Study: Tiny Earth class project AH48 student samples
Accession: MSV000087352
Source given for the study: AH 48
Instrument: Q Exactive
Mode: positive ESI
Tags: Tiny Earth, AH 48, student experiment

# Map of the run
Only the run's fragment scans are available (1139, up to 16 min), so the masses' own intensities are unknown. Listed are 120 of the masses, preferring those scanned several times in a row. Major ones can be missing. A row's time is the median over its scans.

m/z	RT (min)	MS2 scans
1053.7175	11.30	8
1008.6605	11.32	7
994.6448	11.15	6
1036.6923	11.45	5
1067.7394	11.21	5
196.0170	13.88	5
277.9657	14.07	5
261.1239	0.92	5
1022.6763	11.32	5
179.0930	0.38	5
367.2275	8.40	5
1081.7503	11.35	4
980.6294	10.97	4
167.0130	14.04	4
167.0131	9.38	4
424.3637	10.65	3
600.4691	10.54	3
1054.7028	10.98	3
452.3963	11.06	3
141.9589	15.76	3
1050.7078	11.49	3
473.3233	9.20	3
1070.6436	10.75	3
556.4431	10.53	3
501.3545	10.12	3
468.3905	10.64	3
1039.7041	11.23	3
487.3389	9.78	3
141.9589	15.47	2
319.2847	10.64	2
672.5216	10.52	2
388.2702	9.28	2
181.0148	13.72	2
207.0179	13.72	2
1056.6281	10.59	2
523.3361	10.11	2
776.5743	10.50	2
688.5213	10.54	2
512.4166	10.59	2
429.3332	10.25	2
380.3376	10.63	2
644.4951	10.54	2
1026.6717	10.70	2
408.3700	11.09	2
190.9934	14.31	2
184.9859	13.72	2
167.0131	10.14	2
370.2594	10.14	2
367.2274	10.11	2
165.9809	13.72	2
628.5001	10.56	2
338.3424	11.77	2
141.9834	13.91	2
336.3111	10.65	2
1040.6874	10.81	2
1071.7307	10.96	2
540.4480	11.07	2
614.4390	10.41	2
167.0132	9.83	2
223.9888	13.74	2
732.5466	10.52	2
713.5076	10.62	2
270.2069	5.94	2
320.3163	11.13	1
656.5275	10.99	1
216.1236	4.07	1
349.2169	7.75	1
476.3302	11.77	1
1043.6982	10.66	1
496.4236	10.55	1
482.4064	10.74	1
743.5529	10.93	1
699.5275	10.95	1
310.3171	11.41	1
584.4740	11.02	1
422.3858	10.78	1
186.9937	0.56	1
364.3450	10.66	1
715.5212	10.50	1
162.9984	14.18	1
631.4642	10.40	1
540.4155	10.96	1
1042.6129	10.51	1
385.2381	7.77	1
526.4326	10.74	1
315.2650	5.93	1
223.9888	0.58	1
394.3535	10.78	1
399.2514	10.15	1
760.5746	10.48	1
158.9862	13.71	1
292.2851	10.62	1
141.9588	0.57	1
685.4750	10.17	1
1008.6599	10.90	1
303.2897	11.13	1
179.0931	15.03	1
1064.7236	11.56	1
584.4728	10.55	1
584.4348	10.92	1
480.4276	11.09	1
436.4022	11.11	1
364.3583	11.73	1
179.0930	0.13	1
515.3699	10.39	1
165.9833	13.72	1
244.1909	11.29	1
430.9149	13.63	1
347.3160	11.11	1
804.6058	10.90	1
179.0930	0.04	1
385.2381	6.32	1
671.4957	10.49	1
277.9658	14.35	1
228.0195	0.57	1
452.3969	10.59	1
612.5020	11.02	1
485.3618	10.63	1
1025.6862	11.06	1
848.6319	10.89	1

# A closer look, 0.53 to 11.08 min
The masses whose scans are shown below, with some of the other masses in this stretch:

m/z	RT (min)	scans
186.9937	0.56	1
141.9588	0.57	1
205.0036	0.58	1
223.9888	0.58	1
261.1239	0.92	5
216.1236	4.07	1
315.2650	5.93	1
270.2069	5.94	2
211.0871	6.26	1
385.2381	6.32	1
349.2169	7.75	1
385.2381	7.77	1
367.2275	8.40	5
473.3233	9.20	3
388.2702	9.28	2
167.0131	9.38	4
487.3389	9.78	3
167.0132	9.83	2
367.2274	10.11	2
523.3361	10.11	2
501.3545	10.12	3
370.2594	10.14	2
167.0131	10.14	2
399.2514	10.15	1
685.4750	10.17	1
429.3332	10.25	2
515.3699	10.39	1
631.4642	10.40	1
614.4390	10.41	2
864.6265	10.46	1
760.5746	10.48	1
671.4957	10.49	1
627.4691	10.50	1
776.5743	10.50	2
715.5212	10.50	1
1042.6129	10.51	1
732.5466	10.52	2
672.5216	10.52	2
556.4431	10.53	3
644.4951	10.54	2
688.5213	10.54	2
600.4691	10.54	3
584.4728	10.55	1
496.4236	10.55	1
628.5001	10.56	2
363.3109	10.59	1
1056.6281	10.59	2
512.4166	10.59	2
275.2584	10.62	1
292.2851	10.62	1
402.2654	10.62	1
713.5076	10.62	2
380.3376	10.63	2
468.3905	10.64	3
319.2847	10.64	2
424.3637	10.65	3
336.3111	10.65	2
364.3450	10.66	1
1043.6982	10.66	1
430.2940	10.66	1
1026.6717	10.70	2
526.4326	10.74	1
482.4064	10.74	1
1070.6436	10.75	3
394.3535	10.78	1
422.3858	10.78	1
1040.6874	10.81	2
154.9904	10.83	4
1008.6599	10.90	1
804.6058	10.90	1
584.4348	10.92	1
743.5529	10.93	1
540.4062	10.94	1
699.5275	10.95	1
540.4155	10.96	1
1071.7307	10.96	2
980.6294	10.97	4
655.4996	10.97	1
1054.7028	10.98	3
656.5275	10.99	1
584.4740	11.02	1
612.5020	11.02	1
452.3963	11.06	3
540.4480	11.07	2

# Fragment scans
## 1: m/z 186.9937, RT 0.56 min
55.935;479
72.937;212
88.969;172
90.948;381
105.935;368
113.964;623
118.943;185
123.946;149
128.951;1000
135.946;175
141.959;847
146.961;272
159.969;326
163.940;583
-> Likely inorganic or metal-containing ion.

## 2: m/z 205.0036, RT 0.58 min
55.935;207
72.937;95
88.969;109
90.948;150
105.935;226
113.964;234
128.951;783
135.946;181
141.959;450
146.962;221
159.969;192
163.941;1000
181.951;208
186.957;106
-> Likely inorganic or metal-containing ion.

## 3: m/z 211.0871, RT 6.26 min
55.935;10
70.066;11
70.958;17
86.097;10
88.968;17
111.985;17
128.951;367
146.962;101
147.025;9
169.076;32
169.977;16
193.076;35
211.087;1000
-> Best ion formula, uncertain: C13H11N2O+. This spectrum alone may not be enough to confirm it.

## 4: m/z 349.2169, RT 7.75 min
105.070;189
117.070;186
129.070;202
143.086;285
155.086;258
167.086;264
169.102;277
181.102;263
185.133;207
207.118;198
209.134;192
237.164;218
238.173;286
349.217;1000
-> Composition C24H29O2+; not identified further.
Fragment ions: 105.070 C8H9+ | 117.070 C9H9+ | 129.070 C10H9+ | 143.086 C11H11+ | 155.086 C12H11+ | 167.086 C13H11+ | 169.102 C13H13+ | 181.102 C14H13+ | 185.133 C14H17+ | 207.118 C16H15+ | 209.134 C16H17+ | 237.164 C18H21+ | 349.217 C24H29O2+ precursor

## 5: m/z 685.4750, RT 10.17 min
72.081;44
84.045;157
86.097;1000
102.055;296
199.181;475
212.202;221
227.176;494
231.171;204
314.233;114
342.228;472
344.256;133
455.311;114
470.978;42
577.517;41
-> Likely formula C35H64N4O9 ([M+H]+, ion C35H65N4O9+).
Fragment ions: 72.081 C4H10N+ | 84.045 C4H6NO+ | 86.097 C5H12N+ | 102.055 C4H8NO2+ | 199.181 C11H23N2O+ | 212.202 C13H26NO+ | 227.176 C12H23N2O2+ | 231.171 C11H23N2O3+ | 314.233 C17H32NO4+ | 342.228 C18H32NO5+ | 344.256 C17H34N3O4+ | 455.311 C24H43N2O6+

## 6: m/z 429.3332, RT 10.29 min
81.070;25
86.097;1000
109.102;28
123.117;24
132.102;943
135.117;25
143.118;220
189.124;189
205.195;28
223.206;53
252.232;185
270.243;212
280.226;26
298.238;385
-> Likely formula C23H44N2O5 ([M+H]+, ion C23H45N2O5+). Class: Carboxylic acids and derivatives.
Fragment ions: 86.097 C5H12N+ | 132.102 C6H14NO2+ | 143.118 C7H15N2O+ | 189.124 C8H17N2O3+ | 223.206 C15H27O+ | 252.232 C16H30NO+ | 270.243 C16H32NO2+ | 298.238 C17H32NO3+

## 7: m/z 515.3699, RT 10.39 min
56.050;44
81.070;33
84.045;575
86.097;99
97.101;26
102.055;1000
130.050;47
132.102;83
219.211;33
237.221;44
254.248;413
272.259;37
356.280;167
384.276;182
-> Likely formula C27H50N2O7 ([M+H]+, ion C27H51N2O7+). Class: Carboxylic acids and derivatives.
Fragment ions: 56.050 C3H6N+ | 84.045 C4H6NO+ | 86.097 C5H12N+ | 102.055 C4H8NO2+ | 130.050 C5H8NO3+ | 132.102 C6H14NO2+ | 237.221 C16H29O+ | 254.248 C16H32NO+ | 356.280 C20H38NO4+ | 384.276 C21H38NO5+
Chance of each structure for C27H50N2O7 [M+H]+: CCCCCCCCCCCCCC(O)CC(=O)NC(CCC(=O)O)C(=O)NC(CC(C)C)C(=O)O (in silico) (0.06) | CCCCCCCCCCCCCC(O)CC(=O)NC(CCC(=O)O)C(=O)NC(C(=O)O)C(C)CC (in silico) (0.05) | not listed (0.89)

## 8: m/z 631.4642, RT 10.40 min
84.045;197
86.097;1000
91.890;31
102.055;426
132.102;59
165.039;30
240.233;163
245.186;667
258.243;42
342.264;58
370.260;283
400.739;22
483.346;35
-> Likely formula C32H59N3O8 ([M+NH4]+, ion C32H63N4O8+).
Fragment ions: 84.045 C4H6NO+ | 86.097 C5H12N+ | 102.055 C4H8NO2+ | 132.102 C6H14NO2+ | 240.233 C15H30NO+ | 245.186 C12H25N2O3+ | 258.243 C15H32NO2+ | 342.264 C19H36NO4+ | 370.260 C20H36NO5+

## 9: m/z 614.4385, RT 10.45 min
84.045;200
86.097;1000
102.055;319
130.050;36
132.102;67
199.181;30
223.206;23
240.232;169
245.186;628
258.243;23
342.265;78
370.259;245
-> Appears at about the same time as scan 8, and the two masses fit one molecule, C32H59N3O8, as [M+NH4]+ there and [M+H]+ here. That would make the ion C32H60N3O8+.
Fragment ions: 84.045 C4H6NO+ | 86.097 C5H12N+ | 102.055 C4H8NO2+ | 132.102 C6H14NO2+ | 240.232 C15H30NO+ | 245.186 C12H25N2O3+ | 342.265 C19H36NO4+ | 370.259 C20H36NO5+

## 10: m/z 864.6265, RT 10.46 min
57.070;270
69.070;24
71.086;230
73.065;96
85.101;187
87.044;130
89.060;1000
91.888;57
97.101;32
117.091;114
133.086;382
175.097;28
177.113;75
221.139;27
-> Likely formula C42H86O16 ([M+NH4]+, ion C42H90NO16+). Class: Organooxygen compounds.
Fragment ions: 57.070 C4H9+ | 71.086 C5H11+ | 73.065 C4H9O+ | 85.101 C6H13+ | 87.044 C4H7O2+ | 89.060 C4H9O2+ | 117.091 C6H13O2+ | 133.086 C6H13O3+ | 177.113 C8H17O4+

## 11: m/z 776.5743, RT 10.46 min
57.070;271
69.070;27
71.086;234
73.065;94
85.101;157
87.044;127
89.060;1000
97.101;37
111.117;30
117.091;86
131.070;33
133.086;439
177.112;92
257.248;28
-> Likely formula C38H78O14 ([M+NH4]+, ion C38H82NO14+). Class: Organooxygen compounds.
Fragment ions: 57.070 C4H9+ | 71.086 C5H11+ | 73.065 C4H9O+ | 85.101 C6H13+ | 87.044 C4H7O2+ | 89.060 C4H9O2+ | 117.091 C6H13O2+ | 133.086 C6H13O3+ | 177.112 C8H17O4+
Chance of each structure for C38H78O14 [M+NH4]+: CCCCCCCCCCCCOCCOCCOCCOCCOCCOCCOCCOCCOCCOCCOCCOCCOCCO (0.47) | not listed (0.53)

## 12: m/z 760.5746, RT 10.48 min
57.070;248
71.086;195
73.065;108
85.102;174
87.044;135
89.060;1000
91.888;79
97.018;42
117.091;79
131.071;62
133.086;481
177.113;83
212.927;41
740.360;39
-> Likely formula C38H78O13 ([M+NH4]+, ion C38H82NO13+).
Fragment ions: 57.070 C4H9+ | 71.086 C5H11+ | 73.065 C4H9O+ | 85.102 C6H13+ | 87.044 C4H7O2+ | 89.060 C4H9O2+ | 117.091 C6H13O2+ | 131.071 C6H11O3+ | 133.086 C6H13O3+ | 177.113 C8H17O4+

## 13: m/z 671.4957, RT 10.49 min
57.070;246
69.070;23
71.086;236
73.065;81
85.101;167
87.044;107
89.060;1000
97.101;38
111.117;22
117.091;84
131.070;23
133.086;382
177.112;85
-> Tentatively CCCCCCCCCCCCOCCOCCOCCOCCOCCOCCOCCOCCOCCOCCOCCO or a related isomer (C34H70O12, [M+H]+). Class: Organooxygen compounds.
Fragment ions: 57.070 C4H9+ | 71.086 C5H11+ | 73.065 C4H9O+ | 85.101 C6H13+ | 87.044 C4H7O2+ | 89.060 C4H9O2+ | 117.091 C6H13O2+ | 133.086 C6H13O3+ | 177.112 C8H17O4+

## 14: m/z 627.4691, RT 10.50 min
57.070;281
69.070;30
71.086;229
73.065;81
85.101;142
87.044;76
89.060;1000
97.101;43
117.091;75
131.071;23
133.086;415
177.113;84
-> Tentatively CCCCCCCCCCCCOCCOCCOCCOCCOCCOCCOCCOCCOCCOCCO or a related isomer (C32H66O11, [M+H]+). Class: Organooxygen compounds.
Fragment ions: 57.070 C4H9+ | 71.086 C5H11+ | 73.065 C4H9O+ | 85.101 C6H13+ | 87.044 C4H7O2+ | 89.060 C4H9O2+ | 97.101 C7H13+ | 117.091 C6H13O2+ | 133.086 C6H13O3+ | 177.113 C8H17O4+

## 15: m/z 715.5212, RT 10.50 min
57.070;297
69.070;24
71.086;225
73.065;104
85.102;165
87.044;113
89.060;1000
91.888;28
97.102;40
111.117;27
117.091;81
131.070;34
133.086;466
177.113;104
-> Composition C36H75O13+; not identified further. Class: Organooxygen compounds.
Fragment ions: 57.070 C4H9+ | 71.086 C5H11+ | 73.065 C4H9O+ | 85.102 C6H13+ | 87.044 C4H7O2+ | 89.060 C4H9O2+ | 97.102 C7H13+ | 117.091 C6H13O2+ | 133.086 C6H13O3+ | 177.113 C8H17O4+

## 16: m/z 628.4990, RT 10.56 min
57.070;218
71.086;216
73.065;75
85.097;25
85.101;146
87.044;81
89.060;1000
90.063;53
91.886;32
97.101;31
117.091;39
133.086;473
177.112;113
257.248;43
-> Likely formula C32H66O10 ([M+NH4]+, ion C32H70NO10+). Class: Organooxygen compounds.
Fragment ions: 57.070 C4H9+ | 71.086 C5H11+ | 73.065 C4H9O+ | 85.101 C6H13+ | 87.044 C4H7O2+ | 89.060 C4H9O2+ | 133.086 C6H13O3+ | 177.112 C8H17O4+ | 257.248 C16H33O2+
Chance of each structure for C32H66O10 [M+NH4]+: CCCCCCCCCCCCCCOCCOCCOCCOCCOCCOCCOCCOCCOCCO (0.50) | not listed (0.50)

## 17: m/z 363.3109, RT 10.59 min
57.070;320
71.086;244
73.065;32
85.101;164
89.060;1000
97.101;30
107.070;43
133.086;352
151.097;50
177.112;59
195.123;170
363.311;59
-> Putatively 3,6,9,12-Tetraoxatetracosan-1-ol (C20H42O5, [M+H]+): CCCCCCCCCCCCOCCOCCOCCOCCO Branching and double-bond position are not determined by this spectrum.
Fragment ions: 57.070 C4H9+ | 71.086 C5H11+ | 73.065 C4H9O+ | 85.101 C6H13+ | 97.101 C7H13+ | 107.070 C4H11O3+ | 151.097 C6H15O4+ | 195.123 C8H19O5+ | 363.311 C20H43O5+ precursor

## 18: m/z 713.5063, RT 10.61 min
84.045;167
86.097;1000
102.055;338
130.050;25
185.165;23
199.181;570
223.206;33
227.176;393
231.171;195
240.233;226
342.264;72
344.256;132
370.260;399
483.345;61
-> Likely formula C37H68N4O9 ([M+H]+, ion C37H69N4O9+). Class: Carboxylic acids and derivatives.
Fragment ions: 84.045 C4H6NO+ | 86.097 C5H12N+ | 102.055 C4H8NO2+ | 199.181 C11H23N2O+ | 227.176 C12H23N2O2+ | 231.171 C11H23N2O3+ | 240.233 C15H30NO+ | 342.264 C19H36NO4+ | 344.256 C17H34N3O4+ | 370.260 C20H36NO5+ | 483.345 C26H47N2O6+
Chance of each structure for C37H68N4O9 [M+H]+: Gageotetrin C, CCC(C)CC(C)CCCCC(O)CC(=O)NC(CCC(=O)O)C(=O)NC(CC(C)C)C(=O)NC(CC(C)C)C(=O)NC(CC(C)C)C(=O)O (0.06) | CCC(C)CC(C)CCCCCC(O)CC(=O)NC(CCC(=O)O)C(=O)NC(CC(C)C)C(=O)NC(CC(C)C)C(=O)NC(C(=O)O)C(C)C (in silico) (0.04) | CCC(C)CCCCCCCCC(O)CC(=O)NC(CCC(=O)O)C(=O)NC(CC(C)C)C(=O)NC(CC(C)C)C(=O)NC(C(=O)O)C(C)C (in silico) (0.03) | not listed (0.87)

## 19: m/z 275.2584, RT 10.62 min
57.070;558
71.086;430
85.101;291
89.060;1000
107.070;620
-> Composition C16H35O3+; not identified further. Class: Organooxygen compounds.
Fragment ions: 57.070 C4H9+ | 71.086 C5H11+ | 85.101 C6H13+ | 107.070 C4H11O3+

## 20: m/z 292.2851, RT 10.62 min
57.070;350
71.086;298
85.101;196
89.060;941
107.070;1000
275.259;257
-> Tentatively 2-(2-dodecoxyethoxy)ethanol, CCCCCCCCCCCCOCCOCCO or a related isomer (C16H34O3, [M+NH4]+). Class: Organooxygen compounds.
Fragment ions: 57.070 C4H9+ | 71.086 C5H11+ | 85.101 C6H13+ | 107.070 C4H11O3+ | 275.259 C16H35O3+

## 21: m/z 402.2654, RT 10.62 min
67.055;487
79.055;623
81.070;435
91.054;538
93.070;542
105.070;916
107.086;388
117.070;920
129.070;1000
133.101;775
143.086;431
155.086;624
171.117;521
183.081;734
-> Composition C24H36NO4+; not identified further.
Fragment ions: 67.055 C5H7+ | 79.055 C6H7+ | 81.070 C6H9+ | 91.054 C7H7+ | 93.070 C7H9+ | 105.070 C8H9+ | 107.086 C8H11+ | 117.070 C9H9+ | 129.070 C10H9+ | 133.101 C10H13+ | 143.086 C11H11+ | 155.086 C12H11+ | 171.117 C13H15+ | 183.081 C13H11O+

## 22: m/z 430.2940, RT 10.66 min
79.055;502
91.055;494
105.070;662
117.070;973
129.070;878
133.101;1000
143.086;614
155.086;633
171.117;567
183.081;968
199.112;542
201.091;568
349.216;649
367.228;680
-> Tentative formulas, best first: C26H40NO4+ 0.39.

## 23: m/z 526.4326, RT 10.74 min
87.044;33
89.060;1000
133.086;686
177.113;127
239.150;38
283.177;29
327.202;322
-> Likely formula C27H56O8 ([M+NH4]+, ion C27H60NO8+). Class: Organooxygen compounds.
Fragment ions: 327.202 C14H31O8+
Chance of each structure for C27H56O8 [M+NH4]+: CCCCCCCCCCCCCOCCOCCOCCOCCOCCOCCOCCO (0.18) | CCCCCCCCCCCC(C)OCCOCCOCCOCCOCCOCCOCCO (in silico) (0.06) | not listed (0.76)

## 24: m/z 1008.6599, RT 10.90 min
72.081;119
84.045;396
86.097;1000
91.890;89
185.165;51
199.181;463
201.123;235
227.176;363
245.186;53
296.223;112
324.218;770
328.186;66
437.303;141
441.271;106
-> Composition C51H90N7O13+; not identified further.
Fragment ions: 72.081 C4H10N+ | 84.045 C4H6NO+ | 86.097 C5H12N+ | 185.165 C10H21N2O+ | 199.181 C11H23N2O+ | 201.123 C9H17N2O3+ | 227.176 C12H23N2O2+ | 245.186 C12H25N2O3+ | 296.223 C17H30NO3+

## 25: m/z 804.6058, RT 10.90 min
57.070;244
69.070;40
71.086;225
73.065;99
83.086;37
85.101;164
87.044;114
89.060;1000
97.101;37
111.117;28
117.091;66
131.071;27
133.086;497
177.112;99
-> Tentatively CCCCCCCCCCCCCCOCCOCCOCCOCCOCCOCCOCCOCCOCCOCCOCCOCCOCCO or a related isomer (C40H82O14, [M+NH4]+). Class: Organooxygen compounds.
Fragment ions: 57.070 C4H9+ | 69.070 C5H9+ | 71.086 C5H11+ | 73.065 C4H9O+ | 85.101 C6H13+ | 87.044 C4H7O2+ | 89.060 C4H9O2+ | 117.091 C6H13O2+ | 133.086 C6H13O3+ | 177.112 C8H17O4+

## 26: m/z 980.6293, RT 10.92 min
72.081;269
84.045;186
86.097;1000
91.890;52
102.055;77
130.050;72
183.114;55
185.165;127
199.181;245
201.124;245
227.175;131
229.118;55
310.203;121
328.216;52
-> Tentatively CC(C)CCCCCCC1CC(=O)NC(CCC(=O)O)C(=O)NC(CC(C)C)C(=O)NC(CC(C)C)C(=O)NC(C(C)C)C(=O)NC(CC(=O)O)C(=O)NC(CC(C)C)C(=O)NC(C(C)C)C(=O)O1 or a related isomer (C49H85N7O13, [M+H]+). Class: Peptidomimetics.
Fragment ions: 72.081 C4H10N+ | 84.045 C4H6NO+ | 86.097 C5H12N+ | 102.055 C4H8NO2+ | 130.050 C5H8NO3+ | 183.114 C9H15N2O2+ | 185.165 C10H21N2O+ | 199.181 C11H23N2O+ | 201.124 C9H17N2O3+ | 227.175 C12H23N2O2+ | 229.118 C10H17N2O4+
Chance of each structure for C49H85N7O13 [M+H]+: CC(C)CCCCCCC1CC(=O)NC(CCC(=O)O)C(=O)NC(CC(C)C)C(=O)NC(CC(C)C)C(=O)NC(C(C)C)C(=O)NC(CC(=O)O)C(=O)NC(CC(C)C)C(=O)NC(C(C)C)C(=O)O1 (0.24) | CCCCCCCCCC1CC(=O)NC(CCC(=O)O)C(=O)NC(CC(C)C)C(=O)NC(CC(C)C)C(=O)NC(C(C)C)C(=O)NC(CC(=O)O)C(=O)NC(CC(C)C)C(=O)NC(C(C)C)C(=O)O1 (in silico) (0.03) | not listed (0.73)

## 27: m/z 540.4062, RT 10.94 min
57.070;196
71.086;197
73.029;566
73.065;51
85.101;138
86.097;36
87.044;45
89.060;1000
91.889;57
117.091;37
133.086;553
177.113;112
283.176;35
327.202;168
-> No confident match or formula.

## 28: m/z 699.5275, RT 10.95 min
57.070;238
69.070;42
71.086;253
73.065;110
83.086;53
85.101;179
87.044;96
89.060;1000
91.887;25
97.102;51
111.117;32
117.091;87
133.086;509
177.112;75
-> Tentatively CCCCCCCCCCCCCCOCCOCCOCCOCCOCCOCCOCCOCCOCCOCCOCCO or a related isomer (C36H74O12, [M+H]+). Class: Organooxygen compounds.
Fragment ions: 57.070 C4H9+ | 69.070 C5H9+ | 71.086 C5H11+ | 73.065 C4H9O+ | 83.086 C6H11+ | 85.101 C6H13+ | 87.044 C4H7O2+ | 89.060 C4H9O2+ | 97.102 C7H13+ | 117.091 C6H13O2+ | 133.086 C6H13O3+ | 177.112 C8H17O4+

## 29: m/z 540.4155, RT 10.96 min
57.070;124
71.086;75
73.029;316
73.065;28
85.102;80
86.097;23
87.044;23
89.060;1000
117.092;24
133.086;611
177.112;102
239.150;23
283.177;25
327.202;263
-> Unassigned.

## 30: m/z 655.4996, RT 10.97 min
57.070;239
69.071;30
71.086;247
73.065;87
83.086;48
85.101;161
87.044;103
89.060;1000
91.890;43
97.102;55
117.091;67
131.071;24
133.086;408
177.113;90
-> Tentatively CCCCCCCCCCCCCCOCCOCCOCCOCCOCCOCCOCCOCCOCCOCCO or a related isomer (C34H70O11, [M+H]+). Class: Organooxygen compounds.
Fragment ions: 57.070 C4H9+ | 71.086 C5H11+ | 73.065 C4H9O+ | 83.086 C6H11+ | 85.101 C6H13+ | 87.044 C4H7O2+ | 89.060 C4H9O2+ | 97.102 C7H13+ | 117.091 C6H13O2+ | 133.086 C6H13O3+ | 177.113 C8H17O4+

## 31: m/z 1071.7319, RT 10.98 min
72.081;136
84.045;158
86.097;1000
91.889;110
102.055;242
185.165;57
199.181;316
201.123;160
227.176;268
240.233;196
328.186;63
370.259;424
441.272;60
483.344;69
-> Tentatively CCC(C)CCCCCCCCC(O)CC(=O)NC(CCC(=O)O)C(=O)NC(CC(C)C)C(=O)NC(CC(C)C)C(=O)NC(C(=O)NC(CC(=O)O)C(=O)NC(CC(C)C)C(=O)NC(CC(C)C)C(=O)O)C(C)C or a related isomer (C53H95N7O14, [M+NH4]+). Class: Carboxylic acids and derivatives.
Fragment ions: 72.081 C4H10N+ | 84.045 C4H6NO+ | 86.097 C5H12N+ | 102.055 C4H8NO2+ | 185.165 C10H21N2O+ | 199.181 C11H23N2O+ | 201.123 C9H17N2O3+ | 227.176 C12H23N2O2+ | 240.233 C15H30NO+ | 328.186 C15H26N3O5+
Chance of each structure for C53H95N7O14 [M+NH4]+: CCC(C)CCCCCCCCC(O)CC(=O)NC(CCC(=O)O)C(=O)NC(CC(C)C)C(=O)NC(CC(C)C)C(=O)NC(C(=O)NC(CC(=O)O)C(=O)NC(CC(C)C)C(=O)NC(CC(C)C)C(=O)O)C(C)C (0.27) | CC(C)CCCCCCCCCC(O)CC(=O)NC(CCC(=O)O)C(=O)NC(CC(C)C)C(=O)NC(CC(C)C)C(=O)NC(C(=O)NC(CC(=O)O)C(=O)NC(CC(C)C)C(=O)NC(CC(C)C)C(=O)O)C(C)C (0.19) | Gageostatin B, CCC(C)CC(C)CCCCCC(O)CC(=O)NC(CCC(=O)O)C(=O)NC(CC(C)C)C(=O)NC(CC(C)C)C(=O)NC(C(=O)NC(CC(=O)O)C(=O)NC(CC(C)C)C(=O)NC(CC(C)C)C(=O)O)C(C)C (0.10) | CCCCCCCCCCCCC(O)CC(=O)NC(CCC(=O)O)C(=O)NC(CC(C)C)C(=O)NC(CC(C)C)C(=O)NC(C(=O)NC(CC(=O)O)C(=O)NC(CC(C)C)C(=O)NC(CC(C)C)C(=O)O)C(C)C (in silico) (0.03) | not listed (0.41)

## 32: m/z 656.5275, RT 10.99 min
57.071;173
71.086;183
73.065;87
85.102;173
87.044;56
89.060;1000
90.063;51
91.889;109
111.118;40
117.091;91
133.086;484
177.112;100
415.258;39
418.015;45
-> Likely CCCCCCCCCCCCCCCCOCCOCCOCCOCCOCCOCCOCCOCCOCCO or a close isomer (C34H70O10, [M+NH4]+). Class: Organooxygen compounds.
Fragment ions: 57.071 C4H9+ | 71.086 C5H11+ | 73.065 C4H9O+ | 85.102 C6H13+ | 87.044 C4H7O2+ | 111.118 C8H15+ | 117.091 C6H13O2+

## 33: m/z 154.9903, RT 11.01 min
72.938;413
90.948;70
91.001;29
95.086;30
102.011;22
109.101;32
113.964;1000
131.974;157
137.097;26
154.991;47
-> Likely inorganic or metal-containing ion.

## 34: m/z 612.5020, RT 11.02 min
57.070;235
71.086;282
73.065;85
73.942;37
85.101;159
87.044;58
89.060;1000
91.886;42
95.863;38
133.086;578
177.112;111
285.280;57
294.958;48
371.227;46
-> Tentatively CCCCCCCCCCCCCCCCOCCOCCOCCOCCOCCOCCOCCOCCO or a related isomer (C32H66O9, [M+NH4]+). Class: Organooxygen compounds.
Fragment ions: 57.070 C4H9+ | 71.086 C5H11+ | 73.065 C4H9O+ | 85.101 C6H13+ | 87.044 C4H7O2+ | 285.280 C18H37O2+ | 371.227 C16H35O9+

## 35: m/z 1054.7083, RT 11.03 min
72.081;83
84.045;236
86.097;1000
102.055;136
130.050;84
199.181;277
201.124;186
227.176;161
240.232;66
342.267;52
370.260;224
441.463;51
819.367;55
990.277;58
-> Appears at about the same time as scan 31, and together they fit one molecule, C53H95N7O14, as [M+NH4]+ there and [M+H]+ here. The ion is then C53H96N7O14+.
Fragment ions: 72.081 C4H10N+ | 84.045 C4H6NO+ | 86.097 C5H12N+ | 102.055 C4H8NO2+ | 130.050 C5H8NO3+ | 199.181 C11H23N2O+ | 201.124 C9H17N2O3+ | 227.176 C12H23N2O2+ | 240.232 C15H30NO+ | 441.463 C25H57N6+

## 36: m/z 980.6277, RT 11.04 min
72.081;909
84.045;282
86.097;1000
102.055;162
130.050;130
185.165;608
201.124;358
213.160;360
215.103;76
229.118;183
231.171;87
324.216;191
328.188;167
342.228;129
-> Tentatively CC(C)CCCCCCC1CC(=O)NC(CCC(=O)O)C(=O)NC(CC(C)C)C(=O)NC(CC(C)C)C(=O)NC(C(C)C)C(=O)NC(CC(=O)O)C(=O)NC(CC(C)C)C(=O)NC(C(C)C)C(=O)O1 or a related isomer (C49H85N7O13, [M+H]+). Class: Peptidomimetics.
Fragment ions: 72.081 C4H10N+ | 84.045 C4H6NO+ | 86.097 C5H12N+ | 102.055 C4H8NO2+ | 130.050 C5H8NO3+ | 185.165 C10H21N2O+ | 201.124 C9H17N2O3+ | 213.160 C11H21N2O2+ | 215.103 C9H15N2O4+ | 229.118 C10H17N2O4+ | 231.171 C11H23N2O3+
Chance of each structure for C49H85N7O13 [M+H]+: CC(C)CCCCCCC1CC(=O)NC(CCC(=O)O)C(=O)NC(CC(C)C)C(=O)NC(CC(C)C)C(=O)NC(C(C)C)C(=O)NC(CC(=O)O)C(=O)NC(CC(C)C)C(=O)NC(C(C)C)C(=O)O1 (0.24) | CCCCCCCCCC1CC(=O)NC(CCC(=O)O)C(=O)NC(CC(C)C)C(=O)NC(CC(C)C)C(=O)NC(C(C)C)C(=O)NC(CC(=O)O)C(=O)NC(CC(C)C)C(=O)NC(C(C)C)C(=O)O1 (in silico) (0.03) | not listed (0.73)

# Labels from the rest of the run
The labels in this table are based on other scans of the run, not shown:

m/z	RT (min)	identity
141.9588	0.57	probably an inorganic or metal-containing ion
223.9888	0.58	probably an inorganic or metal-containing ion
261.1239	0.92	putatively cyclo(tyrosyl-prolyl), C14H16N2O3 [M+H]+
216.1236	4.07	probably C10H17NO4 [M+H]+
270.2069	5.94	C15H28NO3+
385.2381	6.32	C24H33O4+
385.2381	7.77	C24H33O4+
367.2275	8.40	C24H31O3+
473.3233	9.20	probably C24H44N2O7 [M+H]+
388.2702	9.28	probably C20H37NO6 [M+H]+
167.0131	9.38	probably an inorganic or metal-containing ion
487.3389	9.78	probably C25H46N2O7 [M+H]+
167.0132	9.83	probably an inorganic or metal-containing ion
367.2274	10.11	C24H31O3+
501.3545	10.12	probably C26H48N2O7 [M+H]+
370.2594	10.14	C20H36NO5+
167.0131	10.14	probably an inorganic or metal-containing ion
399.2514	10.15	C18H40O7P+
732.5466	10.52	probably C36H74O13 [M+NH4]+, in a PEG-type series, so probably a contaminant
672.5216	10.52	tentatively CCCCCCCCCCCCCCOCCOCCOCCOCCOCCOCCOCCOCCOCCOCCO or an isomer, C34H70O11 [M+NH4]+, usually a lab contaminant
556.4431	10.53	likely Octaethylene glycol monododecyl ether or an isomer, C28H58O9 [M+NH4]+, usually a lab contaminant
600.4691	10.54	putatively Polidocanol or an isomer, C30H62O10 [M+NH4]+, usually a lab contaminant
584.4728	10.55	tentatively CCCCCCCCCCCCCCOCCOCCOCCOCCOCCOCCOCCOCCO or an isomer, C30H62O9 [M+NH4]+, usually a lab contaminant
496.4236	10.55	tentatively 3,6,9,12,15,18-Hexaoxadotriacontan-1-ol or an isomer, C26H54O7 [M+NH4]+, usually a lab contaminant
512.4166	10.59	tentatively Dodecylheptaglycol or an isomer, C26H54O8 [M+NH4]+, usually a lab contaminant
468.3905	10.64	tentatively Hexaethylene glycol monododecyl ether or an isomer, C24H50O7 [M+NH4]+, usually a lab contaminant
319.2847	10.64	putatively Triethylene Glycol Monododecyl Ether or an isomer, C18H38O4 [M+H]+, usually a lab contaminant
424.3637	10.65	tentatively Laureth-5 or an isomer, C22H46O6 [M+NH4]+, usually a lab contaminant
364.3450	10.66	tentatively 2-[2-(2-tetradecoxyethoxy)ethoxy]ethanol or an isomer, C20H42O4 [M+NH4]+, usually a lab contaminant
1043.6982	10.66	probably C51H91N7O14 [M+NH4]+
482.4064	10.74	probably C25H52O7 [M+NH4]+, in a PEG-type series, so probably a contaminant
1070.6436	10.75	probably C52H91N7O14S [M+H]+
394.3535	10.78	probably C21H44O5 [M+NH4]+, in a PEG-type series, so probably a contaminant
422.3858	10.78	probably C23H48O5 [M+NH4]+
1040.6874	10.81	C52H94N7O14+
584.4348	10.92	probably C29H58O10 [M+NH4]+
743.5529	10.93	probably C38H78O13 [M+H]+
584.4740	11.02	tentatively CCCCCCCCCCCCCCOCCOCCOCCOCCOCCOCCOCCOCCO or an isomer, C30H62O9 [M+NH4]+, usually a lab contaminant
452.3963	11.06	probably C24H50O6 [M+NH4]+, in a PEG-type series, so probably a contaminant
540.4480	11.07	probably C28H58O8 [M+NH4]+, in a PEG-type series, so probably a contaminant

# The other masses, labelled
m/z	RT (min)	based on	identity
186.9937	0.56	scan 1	probably an inorganic or metal-containing ion
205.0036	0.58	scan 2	probably an inorganic or metal-containing ion
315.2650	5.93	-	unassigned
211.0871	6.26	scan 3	tentatively C13H11N2O+
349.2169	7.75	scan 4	C24H29O2+
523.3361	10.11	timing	probably [M+Na]+ of the molecule that gives 501.3545 (C26H48N2O7)
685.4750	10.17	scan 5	probably C35H64N4O9 [M+H]+
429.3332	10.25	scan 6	probably C23H44N2O5 [M+H]+
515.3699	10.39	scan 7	probably C27H50N2O7 [M+H]+
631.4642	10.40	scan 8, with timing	probably [M+NH4]+ of the molecule that gives 614.4390 (C32H59N3O8)
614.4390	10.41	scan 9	probably C32H59N3O8 [M+H]+
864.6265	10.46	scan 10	probably C42H86O16 [M+NH4]+, in a PEG-type series, so probably a contaminant
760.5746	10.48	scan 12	probably C38H78O13 [M+NH4]+
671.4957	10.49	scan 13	tentatively CCCCCCCCCCCCOCCOCCOCCOCCOCCOCCOCCOCCOCCOCCOCCO or an isomer, C34H70O12 [M+H]+, usually a lab contaminant
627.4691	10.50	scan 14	tentatively CCCCCCCCCCCCOCCOCCOCCOCCOCCOCCOCCOCCOCCOCCO or an isomer, C32H66O11 [M+H]+, usually a lab contaminant
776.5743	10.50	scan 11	probably C38H78O14 [M+NH4]+, in a PEG-type series, so probably a contaminant
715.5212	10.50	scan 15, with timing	probably [M+H]+ of the molecule that gives 732.5466 (C36H74O13), in a PEG-type series, so probably a contaminant
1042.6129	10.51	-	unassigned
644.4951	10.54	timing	probably [M+NH4]+ of the molecule that gives 627.4691 (tentatively CCCCCCCCCCCCOCCOCCOCCOCCOCCOCCOCCOCCOCCOCCO or an isomer), usually a lab contaminant
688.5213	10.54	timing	probably [M+NH4]+ of the molecule that gives 671.4957 (C34H70O12), usually a lab contaminant
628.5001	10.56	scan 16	probably C32H66O10 [M+NH4]+, in a PEG-type series, so probably a contaminant
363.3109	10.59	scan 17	putatively 3,6,9,12-Tetraoxatetracosan-1-ol or an isomer, C20H42O5 [M+H]+, usually a lab contaminant
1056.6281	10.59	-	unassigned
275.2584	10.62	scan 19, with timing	probably [M+H]+ of the molecule that gives 292.2851 (tentatively 2-(2-dodecoxyethoxy)ethanol or an isomer), usually a lab contaminant
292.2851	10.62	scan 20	tentatively 2-(2-dodecoxyethoxy)ethanol or an isomer, C16H34O3 [M+NH4]+, usually a lab contaminant
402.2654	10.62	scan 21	C24H36NO4+
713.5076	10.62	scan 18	probably C37H68N4O9 [M+H]+
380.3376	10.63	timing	probably [M+NH4]+ of the molecule that gives 363.3109 (putatively 3,6,9,12-Tetraoxatetracosan-1-ol or an isomer), usually a lab contaminant
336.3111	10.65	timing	probably [M+NH4]+ of the molecule that gives 319.2847 (putatively Triethylene Glycol Monododecyl Ether or an isomer), usually a lab contaminant
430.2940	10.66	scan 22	unassigned
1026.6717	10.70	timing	probably [M+H]+ of the molecule that gives 1043.6982 (C51H91N7O14)
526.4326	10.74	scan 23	probably C27H56O8 [M+NH4]+, in a PEG-type series, so probably a contaminant
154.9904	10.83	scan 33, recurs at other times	probably an inorganic or metal-containing ion (perhaps background, or a peak's tail)
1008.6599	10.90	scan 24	C51H90N7O13+
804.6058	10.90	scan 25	tentatively CCCCCCCCCCCCCCOCCOCCOCCOCCOCCOCCOCCOCCOCCOCCOCCOCCOCCO or an isomer, C40H82O14 [M+NH4]+, usually a lab contaminant
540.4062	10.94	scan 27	unassigned
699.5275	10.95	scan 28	tentatively CCCCCCCCCCCCCCOCCOCCOCCOCCOCCOCCOCCOCCOCCOCCOCCO or an isomer, C36H74O12 [M+H]+, usually a lab contaminant
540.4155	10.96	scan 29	unassigned
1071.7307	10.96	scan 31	tentatively CCC(C)CCCCCCCCC(O)CC(=O)NC(CCC(=O)O)C(=O)NC(CC(C)C)C(=O)NC(CC(C)C)C(=O)NC(C(=O)NC(CC(=O)O)C(=O)NC(CC(C)C)C(=O)NC(CC(C)C)C(=O)O)C(C)C or an isomer, C53H95N7O14 [M+NH4]+
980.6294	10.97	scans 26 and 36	tentatively CC(C)CCCCCCC1CC(=O)NC(CCC(=O)O)C(=O)NC(CC(C)C)C(=O)NC(CC(C)C)C(=O)NC(C(C)C)C(=O)NC(CC(=O)O)C(=O)NC(CC(C)C)C(=O)NC(C(C)C)C(=O)O1 or an isomer, C49H85N7O13 [M+H]+
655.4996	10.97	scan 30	tentatively CCCCCCCCCCCCCCOCCOCCOCCOCCOCCOCCOCCOCCOCCOCCO or an isomer, C34H70O11 [M+H]+, usually a lab contaminant
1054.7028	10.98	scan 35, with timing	probably [M+H]+ of the molecule that gives 1071.7307 (C53H95N7O14)
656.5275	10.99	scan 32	likely CCCCCCCCCCCCCCCCOCCOCCOCCOCCOCCOCCOCCOCCOCCO or an isomer, C34H70O10 [M+NH4]+, usually a lab contaminant
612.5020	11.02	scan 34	tentatively CCCCCCCCCCCCCCCCOCCOCCOCCOCCOCCOCCOCCOCCO or an isomer, C32H66O9 [M+NH4]+, usually a lab contaminant

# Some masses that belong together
- At 10.12 min, 2 masses probably come from one molecule, C26H48N2O7: 501.3545 [M+H]+ and 523.3361 [M+Na]+.
- At 10.41 min, 2 masses probably come from one molecule, C32H59N3O8: 614.4390 [M+H]+ and 631.4642 [M+NH4]+.
- At 10.49 min, 2 masses probably come from one molecule, tentatively CCCCCCCCCCCCOCCOCCOCCOCCOCCOCCOCCOCCOCCOCCOCCO or an isomer (C34H70O12), usually a lab contaminant: 671.4957 [M+H]+ and 688.5213 [M+NH4]+.
- At 10.50 min, 2 masses probably come from one molecule, tentatively CCCCCCCCCCCCOCCOCCOCCOCCOCCOCCOCCOCCOCCOCCO or an isomer (C32H66O11), usually a lab contaminant: 627.4691 [M+H]+ and 644.4951 [M+NH4]+.
- At 10.52 min, 2 masses probably come from one molecule, C36H74O13, in a PEG-type series, so probably a contaminant: 732.5466 [M+NH4]+ and 715.5212 [M+H]+.
- At 10.59 min, 2 masses probably come from one molecule, putatively 3,6,9,12-Tetraoxatetracosan-1-ol or an isomer (C20H42O5), usually a lab contaminant: 363.3109 [M+H]+ and 380.3376 [M+NH4]+.
- At 10.62 min, 2 masses probably come from one molecule, tentatively 2-(2-dodecoxyethoxy)ethanol or an isomer (C16H34O3), usually a lab contaminant: 292.2851 [M+NH4]+ and 275.2584 [M+H]+.
- At 10.64 min, 2 masses probably come from one molecule, putatively Triethylene Glycol Monododecyl Ether or an isomer (C18H38O4), usually a lab contaminant: 319.2847 [M+H]+ and 336.3111 [M+NH4]+.
- At 10.66 min, 2 masses probably come from one molecule, C51H91N7O14: 1043.6982 [M+NH4]+ and 1026.6717 [M+H]+.
- At 10.96 min, 2 masses probably come from one molecule, tentatively CCC(C)CCCCCCCCC(O)CC(=O)NC(CCC(=O)O)C(=O)NC(CC(C)C)C(=O)NC(CC(C)C)C(=O)NC(C(=O)NC(CC(=O)O)C(=O)NC(CC(C)C)C(=O)NC(CC(C)C)C(=O)O)C(C)C or an isomer (C53H95N7O14): 1071.7307 [M+NH4]+ and 1054.7028 [M+H]+.